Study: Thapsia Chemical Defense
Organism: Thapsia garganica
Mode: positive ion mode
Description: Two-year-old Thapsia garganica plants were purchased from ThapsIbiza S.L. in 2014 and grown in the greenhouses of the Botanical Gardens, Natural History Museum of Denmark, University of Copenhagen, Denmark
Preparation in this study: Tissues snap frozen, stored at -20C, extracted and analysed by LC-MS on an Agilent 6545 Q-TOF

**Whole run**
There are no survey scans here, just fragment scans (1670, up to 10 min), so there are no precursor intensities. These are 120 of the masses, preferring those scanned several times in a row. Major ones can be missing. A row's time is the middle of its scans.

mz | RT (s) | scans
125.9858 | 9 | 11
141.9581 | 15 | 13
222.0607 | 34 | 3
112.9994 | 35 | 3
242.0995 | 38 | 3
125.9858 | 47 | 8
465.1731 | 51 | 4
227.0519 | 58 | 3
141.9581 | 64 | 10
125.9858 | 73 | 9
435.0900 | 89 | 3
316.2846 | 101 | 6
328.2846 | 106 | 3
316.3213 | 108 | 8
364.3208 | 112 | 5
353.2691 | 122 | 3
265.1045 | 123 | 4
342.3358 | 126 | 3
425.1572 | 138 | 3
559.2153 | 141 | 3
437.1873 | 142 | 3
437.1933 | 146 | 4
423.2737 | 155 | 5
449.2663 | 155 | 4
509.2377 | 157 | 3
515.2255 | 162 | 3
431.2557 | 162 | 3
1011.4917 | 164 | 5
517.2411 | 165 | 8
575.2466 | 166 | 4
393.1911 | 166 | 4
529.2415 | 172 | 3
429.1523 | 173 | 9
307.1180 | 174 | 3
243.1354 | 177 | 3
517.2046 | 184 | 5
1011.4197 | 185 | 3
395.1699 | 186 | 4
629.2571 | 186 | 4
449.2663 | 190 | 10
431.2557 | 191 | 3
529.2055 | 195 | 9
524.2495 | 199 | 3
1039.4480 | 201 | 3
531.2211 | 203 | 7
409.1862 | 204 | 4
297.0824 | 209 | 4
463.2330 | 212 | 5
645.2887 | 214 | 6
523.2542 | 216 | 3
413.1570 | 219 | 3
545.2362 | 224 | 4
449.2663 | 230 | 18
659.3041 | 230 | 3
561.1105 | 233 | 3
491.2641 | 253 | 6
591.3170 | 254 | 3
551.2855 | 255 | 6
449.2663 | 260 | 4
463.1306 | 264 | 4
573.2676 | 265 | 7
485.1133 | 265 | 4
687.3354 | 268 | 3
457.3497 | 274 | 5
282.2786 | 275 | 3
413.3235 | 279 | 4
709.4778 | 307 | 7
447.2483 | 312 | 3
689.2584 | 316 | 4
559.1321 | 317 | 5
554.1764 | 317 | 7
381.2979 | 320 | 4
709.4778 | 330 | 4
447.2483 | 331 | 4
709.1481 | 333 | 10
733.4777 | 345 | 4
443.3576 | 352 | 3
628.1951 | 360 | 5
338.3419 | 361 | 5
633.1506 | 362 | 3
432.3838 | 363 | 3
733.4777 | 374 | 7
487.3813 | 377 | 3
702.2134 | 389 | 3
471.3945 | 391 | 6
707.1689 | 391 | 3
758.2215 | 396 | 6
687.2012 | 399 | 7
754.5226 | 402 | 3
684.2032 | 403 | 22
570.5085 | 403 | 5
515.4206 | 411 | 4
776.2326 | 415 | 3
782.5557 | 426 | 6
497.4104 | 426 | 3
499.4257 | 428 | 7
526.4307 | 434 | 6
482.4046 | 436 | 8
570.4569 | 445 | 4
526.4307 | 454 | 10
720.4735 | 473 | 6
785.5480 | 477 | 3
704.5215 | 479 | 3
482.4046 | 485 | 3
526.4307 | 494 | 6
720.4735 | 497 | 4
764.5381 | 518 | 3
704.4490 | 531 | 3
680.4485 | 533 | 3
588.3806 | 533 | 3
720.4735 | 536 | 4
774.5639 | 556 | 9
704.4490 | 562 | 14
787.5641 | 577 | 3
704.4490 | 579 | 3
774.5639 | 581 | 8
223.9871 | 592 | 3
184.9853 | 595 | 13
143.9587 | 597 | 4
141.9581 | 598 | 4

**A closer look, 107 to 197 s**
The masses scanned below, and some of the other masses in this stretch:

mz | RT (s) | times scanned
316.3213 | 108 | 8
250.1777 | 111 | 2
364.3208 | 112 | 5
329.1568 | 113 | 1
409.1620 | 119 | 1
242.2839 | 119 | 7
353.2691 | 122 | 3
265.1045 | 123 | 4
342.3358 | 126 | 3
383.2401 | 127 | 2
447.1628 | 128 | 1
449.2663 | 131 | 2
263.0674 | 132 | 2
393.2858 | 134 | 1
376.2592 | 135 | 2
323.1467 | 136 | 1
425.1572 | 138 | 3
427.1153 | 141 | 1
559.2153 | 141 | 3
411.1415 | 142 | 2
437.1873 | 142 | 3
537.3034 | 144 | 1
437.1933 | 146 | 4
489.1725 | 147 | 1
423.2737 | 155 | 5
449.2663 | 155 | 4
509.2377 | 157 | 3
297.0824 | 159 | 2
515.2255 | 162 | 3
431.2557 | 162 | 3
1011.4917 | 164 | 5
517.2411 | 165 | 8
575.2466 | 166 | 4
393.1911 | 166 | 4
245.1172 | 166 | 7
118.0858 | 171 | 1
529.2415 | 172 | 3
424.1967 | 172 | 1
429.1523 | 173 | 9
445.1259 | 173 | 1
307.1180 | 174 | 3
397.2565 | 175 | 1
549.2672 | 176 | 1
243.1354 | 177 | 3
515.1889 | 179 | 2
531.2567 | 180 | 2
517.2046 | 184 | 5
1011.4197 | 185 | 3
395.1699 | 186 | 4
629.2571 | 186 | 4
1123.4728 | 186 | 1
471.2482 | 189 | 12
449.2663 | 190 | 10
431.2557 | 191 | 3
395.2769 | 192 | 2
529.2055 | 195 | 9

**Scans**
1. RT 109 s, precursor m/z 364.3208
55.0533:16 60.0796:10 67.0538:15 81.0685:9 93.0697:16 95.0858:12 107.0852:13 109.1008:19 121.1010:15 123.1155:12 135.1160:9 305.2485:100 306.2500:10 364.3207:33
Likely formula C23H42NO2 ([M]+, ion C23H42NO2+).
Peak assignments:
  m/z 55.0533 C4H7+
  m/z 60.0796 C3H10N+
  m/z 67.0538 C5H7+
  m/z 81.0685 C6H9+
  m/z 93.0697 C7H9+
  m/z 95.0858 C7H11+
  m/z 107.0852 C8H11+
  m/z 109.1008 C8H13+
  m/z 121.1010 C9H13+
  m/z 123.1155 C9H15+
  m/z 135.1160 C10H15+
  m/z 305.2485 C20H33O2+ (C3H9N lost)
  m/z 364.3207 precursor

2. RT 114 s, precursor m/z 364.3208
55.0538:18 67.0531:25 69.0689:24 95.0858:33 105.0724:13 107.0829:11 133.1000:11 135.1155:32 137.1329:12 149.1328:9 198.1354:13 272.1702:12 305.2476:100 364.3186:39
Composition C23H42NO2+; not identified further.
Peak assignments:
  m/z 55.0538 C4H7+
  m/z 67.0531 C5H7+
  m/z 69.0689 C5H9+
  m/z 95.0858 C7H11+
  m/z 133.1000 C10H13+
  m/z 135.1155 C10H15+
  m/z 137.1329 C10H17+
  m/z 149.1328 C11H17+
  m/z 305.2476 C20H33O2+ (C3H9N lost)
  m/z 364.3186 precursor

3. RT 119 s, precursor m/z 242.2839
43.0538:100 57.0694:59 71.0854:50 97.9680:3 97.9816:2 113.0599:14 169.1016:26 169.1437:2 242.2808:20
Composition C16H36N+; not identified further.
Peak assignments:
  m/z 43.0538 C3H7+
  m/z 57.0694 C4H9+
  m/z 71.0854 C5H11+
  m/z 242.2808 precursor

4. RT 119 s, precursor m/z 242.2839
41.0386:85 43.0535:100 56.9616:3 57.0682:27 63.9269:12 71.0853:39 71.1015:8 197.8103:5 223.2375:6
Composition C16H36N+; not identified further.
Peak assignments:
  m/z 41.0386 C3H5+
  m/z 43.0535 C3H7+
  m/z 71.0853 C5H11+

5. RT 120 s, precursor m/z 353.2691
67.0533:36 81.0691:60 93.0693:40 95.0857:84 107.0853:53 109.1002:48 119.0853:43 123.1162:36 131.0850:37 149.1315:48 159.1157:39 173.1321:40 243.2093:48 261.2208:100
Likely formula C21H36O4 ([M+H]+, ion C21H37O4+).
Peak assignments:
  m/z 67.0533 C5H7+
  m/z 81.0691 C6H9+
  m/z 93.0693 C7H9+
  m/z 95.0857 C7H11+
  m/z 107.0853 C8H11+
  m/z 109.1002 C8H13+
  m/z 119.0853 C9H11+
  m/z 123.1162 C9H15+
  m/z 131.0850 C10H11+
  m/z 149.1315 C11H17+
  m/z 159.1157 C12H15+
  m/z 173.1321 C13H17+
  m/z 243.2093 C18H27+
  m/z 261.2208 C18H29O+ (C3H8O3 lost)

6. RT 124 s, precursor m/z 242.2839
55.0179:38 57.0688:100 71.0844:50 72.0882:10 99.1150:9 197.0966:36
Composition C16H36N+; not identified further.
Peak assignments:
  m/z 57.0688 C4H9+
  m/z 71.0844 C5H11+

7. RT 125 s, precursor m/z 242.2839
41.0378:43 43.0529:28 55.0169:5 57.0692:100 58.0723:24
Composition C16H36N+; not identified further.
Peak assignments:
  m/z 41.0378 C3H5+
  m/z 43.0529 C3H7+
  m/z 57.0692 C4H9+

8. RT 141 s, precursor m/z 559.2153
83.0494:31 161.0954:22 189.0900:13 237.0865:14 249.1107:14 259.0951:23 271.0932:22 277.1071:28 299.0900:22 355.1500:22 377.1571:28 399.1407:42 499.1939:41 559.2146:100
Likely formula C27H36O11 ([M+Na]+, ion C27H36NaO11+).
Peak assignments:
  m/z 83.0494 C5H7O+
  m/z 161.0954 C11H13O+
  m/z 189.0900 C12H13O2+
  m/z 237.0865 C14H14NaO2+
  m/z 271.0932 C14H16NaO4+
  m/z 277.1071 C15H17O5+
  m/z 355.1500 C19H24NaO5+
  m/z 559.2146 precursor

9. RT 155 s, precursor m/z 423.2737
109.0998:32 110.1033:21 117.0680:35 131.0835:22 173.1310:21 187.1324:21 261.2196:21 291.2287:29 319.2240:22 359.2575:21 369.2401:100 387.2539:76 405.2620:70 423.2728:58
Composition C24H39O6+; not identified further.
Peak assignments:
  m/z 109.0998 C8H13+
  m/z 173.1310 C13H17+
  m/z 187.1324 C10H19O3+
  m/z 261.2196 C18H29O+
  m/z 319.2240 C20H31O3+
  m/z 359.2575 C23H35O3+ (CH2O2 + H2O lost)
  m/z 369.2401 C24H33O3+ (3 H2O lost)
  m/z 387.2539 C24H35O4+ (2 H2O lost)
  m/z 405.2620 C24H37O5+ (H2O lost)
  m/z 423.2728 precursor

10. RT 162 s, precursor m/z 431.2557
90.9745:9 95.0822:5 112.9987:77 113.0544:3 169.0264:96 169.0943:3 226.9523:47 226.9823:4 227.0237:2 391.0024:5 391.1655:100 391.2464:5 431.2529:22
Composition C22H40O6P+; not identified further. This ion alone may not settle the call.
Peak assignments:
  m/z 112.9987 CH6O4P+
  m/z 169.0264 C4H10O5P+
  m/z 431.2529 precursor

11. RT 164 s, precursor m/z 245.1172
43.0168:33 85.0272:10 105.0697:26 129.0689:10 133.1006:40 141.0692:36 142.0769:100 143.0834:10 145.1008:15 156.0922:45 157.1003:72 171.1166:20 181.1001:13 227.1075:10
Composition C15H17O3+; not identified further.
Peak assignments:
  m/z 43.0168 C2H3O+
  m/z 85.0272 C4H5O2+
  m/z 105.0697 C8H9+
  m/z 129.0689 C10H9+
  m/z 133.1006 C10H13+
  m/z 141.0692 C11H9+
  m/z 142.0769 C11H10+•
  m/z 145.1008 C11H13+
  m/z 156.0922 C12H12+•
  m/z 157.1003 C12H13+ (C3H4O3 lost)
  m/z 171.1166 C13H15+ (C2H2O3 lost)
  m/z 181.1001 C14H13+ (CH2O2 + H2O lost)
  m/z 227.1075 C15H15O2+ (H2O lost)

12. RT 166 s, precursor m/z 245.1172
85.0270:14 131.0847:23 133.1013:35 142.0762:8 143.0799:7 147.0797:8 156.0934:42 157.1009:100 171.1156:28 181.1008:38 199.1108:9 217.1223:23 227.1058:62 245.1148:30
Composition C15H17O3+; not identified further.
Peak assignments:
  m/z 85.0270 C4H5O2+
  m/z 131.0847 C10H11+
  m/z 133.1013 C10H13+
  m/z 147.0797 C10H11O+ (C5H6O2 lost)
  m/z 156.0934 C12H12+•
  m/z 157.1009 C12H13+ (C3H4O3 lost)
  m/z 171.1156 C13H15+ (C2H2O3 lost)
  m/z 181.1008 C14H13+ (CH2O2 + H2O lost)
  m/z 199.1108 C14H15O+ (CH2O2 lost)
  m/z 217.1223 C14H17O2+ (CO lost)
  m/z 227.1058 C15H15O2+ (H2O lost)
  m/z 245.1148 precursor

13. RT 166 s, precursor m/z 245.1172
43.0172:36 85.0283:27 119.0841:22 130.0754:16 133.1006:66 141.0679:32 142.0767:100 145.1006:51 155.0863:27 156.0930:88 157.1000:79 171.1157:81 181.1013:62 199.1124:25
Composition C15H17O3+; not identified further.
Peak assignments:
  m/z 43.0172 C2H3O+
  m/z 85.0283 C4H5O2+
  m/z 119.0841 C9H11+
  m/z 133.1006 C10H13+
  m/z 142.0767 C11H10+•
  m/z 145.1006 C11H13+
  m/z 155.0863 C12H11+ (C3H6O3 lost)
  m/z 156.0930 C12H12+•
  m/z 157.1000 C12H13+ (C3H4O3 lost)
  m/z 171.1157 C13H15+ (C2H2O3 lost)
  m/z 181.1013 C14H13+ (CH2O2 + H2O lost)
  m/z 199.1124 C14H15O+ (CH2O2 lost)

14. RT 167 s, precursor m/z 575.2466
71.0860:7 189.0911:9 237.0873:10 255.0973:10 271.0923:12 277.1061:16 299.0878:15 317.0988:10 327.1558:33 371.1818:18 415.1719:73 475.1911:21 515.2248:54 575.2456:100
Likely formula C28H40O11 ([M+Na]+, ion C28H40NaO11+).
Peak assignments:
  m/z 71.0860 C5H11+
  m/z 189.0911 C12H13O2+
  m/z 237.0873 C14H14NaO2+
  m/z 255.0973 C14H16NaO3+
  m/z 271.0923 C14H16NaO4+
  m/z 277.1061 C15H17O5+
  m/z 299.0878 C15H16NaO5+
  m/z 475.1911 C23H32NaO9+
  m/z 515.2248 C26H36NaO9+ (C2H4O2 lost)
  m/z 575.2456 precursor
Chance of each structure for C28H40O11 [M+Na]+:
  0.38 CC=C(C)C(=O)OC1C(C)=C2C(C1OC(=O)CCCCC)C(C)(OC(C)=O)CC(O)C1(O)C2OC(=O)C1(C)O
  0.62 none of these

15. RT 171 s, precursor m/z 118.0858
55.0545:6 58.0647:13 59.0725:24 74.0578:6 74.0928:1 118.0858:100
Composition C5H12NO2+; not identified further.
Peak assignments:
  m/z 55.0545 C4H7+ (CH5NO2 lost)
  m/z 58.0647 C3H8N+ (C2H4O2 lost)
  m/z 118.0858 precursor

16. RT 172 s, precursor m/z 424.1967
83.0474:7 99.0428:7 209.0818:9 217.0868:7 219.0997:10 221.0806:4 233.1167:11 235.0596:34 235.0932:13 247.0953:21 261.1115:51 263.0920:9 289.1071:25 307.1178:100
Likely formula C21H26O8 ([M+NH4]+, ion C21H30NO8+). A better scan would help confirm this.
Peak assignments:
  m/z 99.0428 C5H7O2+
  m/z 209.0818 C11H13O4+
  m/z 217.0868 C13H13O3+
  m/z 219.0997 C13H15O3+
  m/z 221.0806 C12H13O4+
  m/z 233.1167 C14H17O3+
  m/z 235.0596 C12H11O5+
  m/z 247.0953 C14H15O4+
  m/z 261.1115 C15H17O4+
  m/z 263.0920 C14H15O5+
  m/z 289.1071 C16H17O5+
  m/z 307.1178 C16H19O6+

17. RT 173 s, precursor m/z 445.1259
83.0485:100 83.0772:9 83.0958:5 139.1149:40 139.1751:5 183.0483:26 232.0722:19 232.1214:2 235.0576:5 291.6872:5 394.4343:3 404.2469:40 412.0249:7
Appears at about the same time as scan 16, and the two masses fit one molecule, C21H26O8, as [M+NH4]+ there and [M+K]+ here. The ion is then C21H26KO8+.
Peak assignments:
  m/z 83.0485 C5H7O+
  m/z 183.0483 C5H11O7+
  m/z 232.0722 C13H12O4+•
  m/z 235.0576 C7H16KO6+

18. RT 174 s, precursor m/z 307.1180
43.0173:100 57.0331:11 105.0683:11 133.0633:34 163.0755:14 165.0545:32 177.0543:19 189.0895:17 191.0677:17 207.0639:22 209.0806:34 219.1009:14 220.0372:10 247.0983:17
Likely formula C16H18O6 ([M+H]+, ion C16H19O6+). A better scan would help confirm this.
Peak assignments:
  m/z 43.0173 C2H3O+
  m/z 57.0331 C3H5O+
  m/z 133.0633 C9H9O+
  m/z 163.0755 C10H11O2+
  m/z 165.0545 C9H9O3+
  m/z 177.0543 C10H9O3+
  m/z 189.0895 C12H13O2+
  m/z 207.0639 C11H11O4+
  m/z 209.0806 C11H13O4+ (C5H6O2 lost)
  m/z 219.1009 C13H15O3+ (C3H4O3 lost)
  m/z 220.0372 C11H8O5+•

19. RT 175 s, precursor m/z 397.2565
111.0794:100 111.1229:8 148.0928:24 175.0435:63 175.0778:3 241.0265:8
Ion formula probably C22H37O6+. A better scan would help confirm this.
Peak assignments:
  m/z 111.0794 C7H11O+
Chance of each structure for C22H36O6 [M+H]+:
  0.18 16,16-dimethyl-6-keto Prostaglandin E1, CCCCC(C)(C)C(O)C=CC1C(O)CC(=O)C1CC(=O)CCCCC(=O)O
  0.08 Rollicosin, CC1C=C(CC(O)CCCCCCCCCCC(O)C2CCC(=O)O2)C(=O)O1
  0.05 CCCC(C)CC(O)C=CC1C(O)CC(=O)C1CC(=O)CCCCC(=O)OC
  0.69 none of these

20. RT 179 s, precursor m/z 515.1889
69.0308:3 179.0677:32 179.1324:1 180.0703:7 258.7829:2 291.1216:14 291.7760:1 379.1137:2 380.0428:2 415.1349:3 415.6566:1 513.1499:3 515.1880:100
Likely formula C25H32O10 ([M+Na]+, ion C25H32NaO10+).
Peak assignments:
  m/z 69.0308 C2H6NaO+
  m/z 179.0677 C8H12NaO3+
  m/z 515.1880 precursor

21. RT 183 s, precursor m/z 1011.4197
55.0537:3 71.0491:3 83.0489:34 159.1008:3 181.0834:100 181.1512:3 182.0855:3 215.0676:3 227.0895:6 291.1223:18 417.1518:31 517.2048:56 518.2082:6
Composition C50H68NaO20+; not identified further.
Peak assignments:
  m/z 83.0489 C5H7O+
  m/z 181.0834 C8H14NaO3+
  m/z 291.1223 C16H19O5+

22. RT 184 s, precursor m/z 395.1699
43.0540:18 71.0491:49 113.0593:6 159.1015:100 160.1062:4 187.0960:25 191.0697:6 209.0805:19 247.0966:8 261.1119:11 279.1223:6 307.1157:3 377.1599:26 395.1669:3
Likely formula C20H26O8 ([M+H]+, ion C20H27O8+).
Peak assignments:
  m/z 43.0540 C3H7+
  m/z 71.0491 C4H7O+
  m/z 113.0593 C6H9O2+
  m/z 159.1015 C8H15O3+
  m/z 187.0960 C9H15O4+
  m/z 191.0697 C11H11O3+
  m/z 209.0805 C11H13O4+
  m/z 247.0966 C14H15O4+
  m/z 261.1119 C15H17O4+
  m/z 279.1223 C15H19O5+
  m/z 377.1599 C20H25O7+ (H2O lost)
  m/z 395.1669 precursor

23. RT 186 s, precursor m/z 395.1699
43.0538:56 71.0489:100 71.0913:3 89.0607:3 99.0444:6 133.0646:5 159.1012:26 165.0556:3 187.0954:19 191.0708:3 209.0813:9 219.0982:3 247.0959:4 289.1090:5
Ion formula probably C20H27O8+.
Peak assignments:
  m/z 43.0538 C3H7+
  m/z 71.0489 C4H7O+
  m/z 99.0444 C5H7O2+
  m/z 133.0646 C9H9O+
  m/z 159.1012 C8H15O3+
  m/z 187.0954 C9H15O4+
  m/z 209.0813 C11H13O4+
  m/z 247.0959 C14H15O4+
Chance of each structure for C20H28O9 [M+H-H2O]+:
  0.18 CCCC(=O)OC(C)C(C)(O)C(=O)OC(C)C(O)c1cc(OC)c2c(c1)OCO2
  0.82 none of these

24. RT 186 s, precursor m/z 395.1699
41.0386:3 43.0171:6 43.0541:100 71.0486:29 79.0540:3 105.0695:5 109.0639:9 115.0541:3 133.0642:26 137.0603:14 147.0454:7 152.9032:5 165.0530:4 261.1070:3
Likely formula C20H26O8 ([M+H]+, ion C20H27O8+). A better scan would help confirm this.
Peak assignments:
  m/z 43.0171 C2H3O+
  m/z 43.0541 C3H7+
  m/z 71.0486 C4H7O+
  m/z 105.0695 C8H9+
  m/z 109.0639 C7H9O+
  m/z 133.0642 C9H9O+
  m/z 137.0603 C8H9O2+

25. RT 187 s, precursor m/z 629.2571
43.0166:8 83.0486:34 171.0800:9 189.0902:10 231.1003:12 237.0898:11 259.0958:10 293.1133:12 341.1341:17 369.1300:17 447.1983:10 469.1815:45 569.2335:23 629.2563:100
Ion formula probably C31H42NaO12+.
Peak assignments:
  m/z 43.0166 C2H3O+
  m/z 83.0486 C5H7O+
  m/z 171.0800 C12H11O+
  m/z 189.0902 C12H13O2+
  m/z 231.1003 C14H15O3+
  m/z 237.0898 C16H13O2+
  m/z 259.0958 C15H15O4+
  m/z 293.1133 C17H18NaO3+
  m/z 341.1341 C18H22NaO5+
  m/z 569.2335 C29H38NaO10+ (C2H4O2 lost)
  m/z 629.2563 precursor

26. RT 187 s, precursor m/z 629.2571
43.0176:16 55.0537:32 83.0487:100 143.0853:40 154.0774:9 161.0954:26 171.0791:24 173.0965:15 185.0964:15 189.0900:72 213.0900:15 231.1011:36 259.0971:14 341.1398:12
Ion formula probably C31H42NaO12+. A better scan would help confirm this.
Peak assignments:
  m/z 43.0176 C2H3O+
  m/z 55.0537 C4H7+
  m/z 83.0487 C5H7O+
  m/z 143.0853 C11H11+
  m/z 161.0954 C11H13O+
  m/z 171.0791 C12H11O+
  m/z 173.0965 C12H13O+
  m/z 185.0964 C13H13O+
  m/z 189.0900 C12H13O2+
  m/z 213.0900 C14H13O2+
  m/z 231.1011 C14H15O3+
  m/z 259.0971 C15H15O4+
  m/z 341.1398 C20H21O5+

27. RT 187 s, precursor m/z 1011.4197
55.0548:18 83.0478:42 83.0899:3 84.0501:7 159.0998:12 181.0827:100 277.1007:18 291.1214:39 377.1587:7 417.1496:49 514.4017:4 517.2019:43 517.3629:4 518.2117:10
Composition C50H68NaO20+; not identified further.
Peak assignments:
  m/z 55.0548 C4H7+
  m/z 83.0478 C5H7O+
  m/z 181.0827 C8H14NaO3+
  m/z 277.1007 C22H13+

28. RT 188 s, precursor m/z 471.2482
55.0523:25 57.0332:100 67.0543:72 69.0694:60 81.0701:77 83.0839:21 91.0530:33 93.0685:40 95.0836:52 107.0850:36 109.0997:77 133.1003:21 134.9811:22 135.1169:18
Likely formula C22H41O7P ([M+Na]+, ion C22H41NaO7P+).
Peak assignments:
  m/z 57.0332 C3H5O+
  m/z 67.0543 C5H7+
  m/z 69.0694 C5H9+
  m/z 81.0701 C6H9+
  m/z 91.0530 C7H7+
  m/z 93.0685 C7H9+
  m/z 107.0850 C8H11+
  m/z 109.0997 C8H13+
  m/z 133.1003 C10H13+
  m/z 134.9811 CH5NaO4P+
  m/z 135.1169 C10H15+

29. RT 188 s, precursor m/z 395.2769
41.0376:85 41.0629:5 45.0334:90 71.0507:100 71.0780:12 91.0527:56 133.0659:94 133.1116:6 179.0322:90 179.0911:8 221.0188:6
Fragments with one fitting formula: 45.0334 C2H5O+, 41.0376 C3H5+.

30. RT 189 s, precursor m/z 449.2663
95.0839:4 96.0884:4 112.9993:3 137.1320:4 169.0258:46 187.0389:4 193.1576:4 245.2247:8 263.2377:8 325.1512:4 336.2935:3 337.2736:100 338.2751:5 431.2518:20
[M+H]+ of C22H41O7P; a weak lead is CCCCCC=CCC=CCCCCCCCC(=O)OCC(O)COP(=O)(O)OC or something close to it.
Peak assignments:
  m/z 137.1320 C10H17+
  m/z 169.0258 C4H10O5P+
  m/z 187.0389 C11H7O3+
  m/z 193.1576 C13H21O+
  m/z 245.2247 C18H29+
  m/z 263.2377 C18H31O+
  m/z 337.2736 C21H37O3+
  m/z 431.2518 C22H40O6P+ (H2O lost)
Chance of each structure for C22H41O7P [M+H]+:
  0.43 CCCCCC=CCC=CCCCCCCCC(=O)OCC(O)COP(=O)(O)OC
  0.05 CCCCCC=CCC=CCCCCCCCC(=O)OC(CO)COP(=O)(O)OC (in silico)
  0.52 none of these

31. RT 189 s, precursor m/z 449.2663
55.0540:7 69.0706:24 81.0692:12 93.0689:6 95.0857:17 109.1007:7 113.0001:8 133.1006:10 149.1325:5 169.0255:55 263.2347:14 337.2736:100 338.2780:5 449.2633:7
[M+H]+ of C22H41O7P; a weak lead is CCCCCC=CCC=CCCCCCCCC(=O)OCC(O)COP(=O)(O)OC or something close to it.
Peak assignments:
  m/z 55.0540 C4H7+
  m/z 69.0706 C5H9+
  m/z 81.0692 C6H9+
  m/z 93.0689 C7H9+
  m/z 95.0857 C7H11+
  m/z 109.1007 C8H13+
  m/z 113.0001 CH6O4P+
  m/z 133.1006 C10H13+
  m/z 149.1325 C11H17+
  m/z 169.0255 C4H10O5P+
  m/z 263.2347 C18H31O+
  m/z 337.2736 C21H37O3+
  m/z 449.2633 precursor
Chance of each structure for C22H41O7P [M+H]+:
  0.40 CCCCCC=CCC=CCCCCCCCC(=O)OCC(O)COP(=O)(O)OC
  0.06 CCCCCC=CCC=CCCCCCCCC(=O)OC(CO)COP(=O)(O)OC (in silico)
  0.54 none of these

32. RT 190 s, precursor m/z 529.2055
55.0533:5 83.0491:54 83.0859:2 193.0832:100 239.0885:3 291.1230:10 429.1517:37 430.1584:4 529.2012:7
Likely Neohelmanthicin A, CC=C(C)C(=O)OC(c1cc(OC)c2c(c1)OCO2)C(C)OC(=O)C(C)(O)C(C)OC(=O)C(C)=CC (C26H34O10, [M+Na]+).
Peak assignments:
  m/z 55.0533 C4H7+ (piece *C(C)=CC)
  m/z 83.0491 C5H7O+ (piece *C(=O)C(C)=CC)
  m/z 193.0832 C9H14NaO3+
  m/z 291.1230 C16H19O5+ (piece *C(C)C(OC(=O)C(C)=CC)c1cc(OC)c2c(c1)OCO2)
  m/z 529.2012 precursor
Chance of each structure for C26H34O10 [M+Na]+:
  0.73 Neohelmanthicin A, CC=C(C)C(=O)OC(c1cc(OC)c2c(c1)OCO2)C(C)OC(=O)C(C)(O)C(C)OC(=O)C(C)=CC
  0.03 CC=C(C)C(=O)OC(c1cc(OC)c2c(c1)OCO2)C(C)OC(=O)C(C)(OC(=O)C(C)=CC)C(C)O
  0.24 none of these

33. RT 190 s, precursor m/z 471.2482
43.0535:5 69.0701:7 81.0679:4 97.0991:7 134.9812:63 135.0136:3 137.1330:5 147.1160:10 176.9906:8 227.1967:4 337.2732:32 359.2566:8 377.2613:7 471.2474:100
[M+Na]+ of C22H41O7P; a weak lead is CCCCCC=CCC=CCCCCCCCC(=O)OCC(O)COP(=O)(O)OC or something close to it. Class: Glycerophospholipids.
Peak assignments:
  m/z 43.0535 C3H7+
  m/z 69.0701 C5H9+
  m/z 134.9812 CH5NaO4P+
  m/z 137.1330 C10H17+
  m/z 147.1160 C11H15+
  m/z 176.9906 C3H7NaO5P+
  m/z 337.2732 C21H37O3+
  m/z 359.2566 C21H36NaO3+
  m/z 471.2474 precursor
Chance of each structure for C22H41O7P [M+Na]+:
  0.44 CCCCCC=CCC=CCCCCCCCC(=O)OCC(O)COP(=O)(O)OC
  0.06 CCCCCC=CCC=CCCCCCCCC(=O)OC(CO)COP(=O)(O)OC (in silico)
  0.50 none of these

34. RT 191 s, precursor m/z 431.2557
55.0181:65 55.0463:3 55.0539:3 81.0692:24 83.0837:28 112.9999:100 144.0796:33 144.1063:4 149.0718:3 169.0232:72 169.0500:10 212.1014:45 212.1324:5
Elutes with scan 30, and the two masses fit one molecule, C22H41O7P, as [M+H]+ there and [M+H-H2O]+ here. Without that clue: Fragments with one fitting formula: 169.0232 C6H5N2O4+, 81.0692 C6H9+, 55.0181 C3H3O+.

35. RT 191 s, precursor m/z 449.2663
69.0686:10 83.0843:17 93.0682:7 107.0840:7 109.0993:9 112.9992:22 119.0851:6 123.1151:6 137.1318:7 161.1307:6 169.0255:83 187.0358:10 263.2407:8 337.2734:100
[M+H]+ of C22H41O7P; a weak lead is CCCCCC=CCC=CCCCCCCCC(=O)OCC(O)COP(=O)(O)OC or something close to it.
Peak assignments:
  m/z 69.0686 C5H9+
  m/z 83.0843 C6H11+
  m/z 112.9992 CH6O4P+
  m/z 119.0851 C9H11+
  m/z 137.1318 C10H17+
  m/z 169.0255 C4H10O5P+
  m/z 187.0358 C4H12O6P+
  m/z 337.2734 C21H37O3+
Chance of each structure for C22H41O7P [M+H]+:
  0.40 CCCCCC=CCC=CCCCCCCCC(=O)OCC(O)COP(=O)(O)OC
  0.06 CCCCCC=CCC=CCCCCCCCC(=O)OC(CO)COP(=O)(O)OC (in silico)
  0.54 none of these

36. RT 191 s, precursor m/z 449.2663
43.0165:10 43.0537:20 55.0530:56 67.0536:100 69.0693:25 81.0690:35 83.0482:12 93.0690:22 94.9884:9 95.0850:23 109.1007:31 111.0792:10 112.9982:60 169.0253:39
[M+H]+ of C22H41O7P; a weak lead is CCCCCC=CCC=CCCCCCCCC(=O)OCC(O)COP(=O)(O)OC or something close to it.
Peak assignments:
  m/z 43.0165 C2H3O+
  m/z 43.0537 C3H7+
  m/z 55.0530 C4H7+
  m/z 67.0536 C5H7+
  m/z 69.0693 C5H9+
  m/z 81.0690 C6H9+
  m/z 83.0482 C5H7O+
  m/z 93.0690 C7H9+
  m/z 94.9884 CH4O3P+
  m/z 95.0850 C7H11+
  m/z 109.1007 C8H13+
  m/z 111.0792 C7H11O+
  m/z 169.0253 C4H10O5P+
Chance of each structure for C22H41O7P [M+H]+:
  0.45 CCCCCC=CCC=CCCCCCCCC(=O)OCC(O)COP(=O)(O)OC
  0.55 none of these

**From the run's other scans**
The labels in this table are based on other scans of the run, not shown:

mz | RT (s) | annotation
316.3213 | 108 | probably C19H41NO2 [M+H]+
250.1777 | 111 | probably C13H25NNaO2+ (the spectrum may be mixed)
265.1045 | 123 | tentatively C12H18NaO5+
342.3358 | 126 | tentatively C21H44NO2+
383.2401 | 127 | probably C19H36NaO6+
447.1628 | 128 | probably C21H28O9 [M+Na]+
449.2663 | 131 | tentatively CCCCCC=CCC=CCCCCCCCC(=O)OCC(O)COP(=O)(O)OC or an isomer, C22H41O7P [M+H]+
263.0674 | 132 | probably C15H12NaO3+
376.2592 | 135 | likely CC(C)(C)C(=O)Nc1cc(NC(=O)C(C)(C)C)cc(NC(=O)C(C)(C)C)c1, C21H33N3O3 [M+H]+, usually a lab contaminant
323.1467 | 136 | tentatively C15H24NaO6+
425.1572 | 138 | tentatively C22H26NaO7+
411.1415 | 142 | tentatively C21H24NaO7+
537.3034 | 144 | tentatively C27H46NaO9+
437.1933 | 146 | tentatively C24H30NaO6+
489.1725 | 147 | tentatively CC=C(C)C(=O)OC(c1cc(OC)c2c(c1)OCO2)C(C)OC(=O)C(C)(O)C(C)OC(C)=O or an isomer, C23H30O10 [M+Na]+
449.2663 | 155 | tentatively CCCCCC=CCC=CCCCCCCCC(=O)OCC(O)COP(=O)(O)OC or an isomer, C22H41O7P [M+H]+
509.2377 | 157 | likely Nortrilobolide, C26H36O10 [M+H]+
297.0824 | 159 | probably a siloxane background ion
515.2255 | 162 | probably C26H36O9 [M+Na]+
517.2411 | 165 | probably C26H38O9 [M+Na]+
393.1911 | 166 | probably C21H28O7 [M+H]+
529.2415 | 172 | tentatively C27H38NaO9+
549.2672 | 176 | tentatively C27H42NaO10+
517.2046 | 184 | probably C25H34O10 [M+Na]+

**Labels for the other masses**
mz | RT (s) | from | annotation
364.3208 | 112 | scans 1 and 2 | probably C23H42NO2 [M]+
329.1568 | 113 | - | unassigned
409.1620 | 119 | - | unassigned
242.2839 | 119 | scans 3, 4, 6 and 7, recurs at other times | C16H36N+ (perhaps background, or a peak's tail)
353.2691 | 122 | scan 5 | probably C21H36O4 [M+H]+
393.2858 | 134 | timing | probably [M+NH4]+ of the molecule that gives 376.2592 (C21H33N3O3), usually a lab contaminant
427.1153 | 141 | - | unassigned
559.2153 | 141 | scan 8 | probably C27H36O11 [M+Na]+
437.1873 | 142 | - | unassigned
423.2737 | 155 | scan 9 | C24H39O6+
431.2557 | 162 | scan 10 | probably C22H40O6P+
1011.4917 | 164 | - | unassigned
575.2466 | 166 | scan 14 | probably C28H40O11 [M+Na]+
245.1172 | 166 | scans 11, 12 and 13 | C15H17O3+
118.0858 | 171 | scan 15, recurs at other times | C5H12NO2+ (perhaps background, or a peak's tail)
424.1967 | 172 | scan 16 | probably C21H26O8 [M+NH4]+
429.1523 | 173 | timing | probably [M+Na]+ of the molecule that gives 424.1967 (C21H26O8)
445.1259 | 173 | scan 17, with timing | probably [M+K]+ of the molecule that gives 424.1967 (C21H26O8)
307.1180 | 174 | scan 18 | probably C16H18O6 [M+H]+
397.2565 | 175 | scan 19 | tentatively C22H37O6+
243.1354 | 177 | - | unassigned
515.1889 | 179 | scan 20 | probably C25H32O10 [M+Na]+
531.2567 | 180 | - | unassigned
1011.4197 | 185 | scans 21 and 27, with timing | probably [2M+Na]+ of the molecule that gives 517.2046 (C25H34O10)
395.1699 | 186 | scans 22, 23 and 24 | probably C20H26O8 [M+H]+
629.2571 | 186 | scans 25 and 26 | tentatively C31H42NaO12+
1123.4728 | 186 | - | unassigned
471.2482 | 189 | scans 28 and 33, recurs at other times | tentatively CCCCCC=CCC=CCCCCCCCC(=O)OCC(O)COP(=O)(O)OC or an isomer, C22H41O7P [M+Na]+ (perhaps background, or a peak's tail)
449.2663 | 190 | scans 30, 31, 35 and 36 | tentatively CCCCCC=CCC=CCCCCCCCC(=O)OCC(O)COP(=O)(O)OC or an isomer, C22H41O7P [M+H]+
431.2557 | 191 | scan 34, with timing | probably [M+H-H2O]+ of the molecule that gives 449.2663 (tentatively CCCCCC=CCC=CCCCCCCCC(=O)OCC(O)COP(=O)(O)OC or an isomer)
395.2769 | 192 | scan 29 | unassigned
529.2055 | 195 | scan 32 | likely Neohelmanthicin A, C26H34O10 [M+Na]+

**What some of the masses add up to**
- At 135 s, 2 masses probably come from one molecule, likely CC(C)(C)C(=O)Nc1cc(NC(=O)C(C)(C)C)cc(NC(=O)C(C)(C)C)c1 (C21H33N3O3), usually a lab contaminant: 376.2592 [M+H]+ and 393.2858 [M+NH4]+.
- At 172 s, 3 masses probably come from one molecule, C21H26O8: 424.1967 [M+NH4]+, 429.1523 [M+Na]+ and 445.1259 [M+K]+.
- At 184 s, 2 masses probably come from one molecule, C25H34O10: 517.2046 [M+Na]+ and 1011.4197 [2M+Na]+.
- At 190 s, 2 masses probably come from one molecule, tentatively CCCCCC=CCC=CCCCCCCCC(=O)OCC(O)COP(=O)(O)OC or an isomer (C22H41O7P): 449.2663 [M+H]+ and 431.2557 [M+H-H2O]+.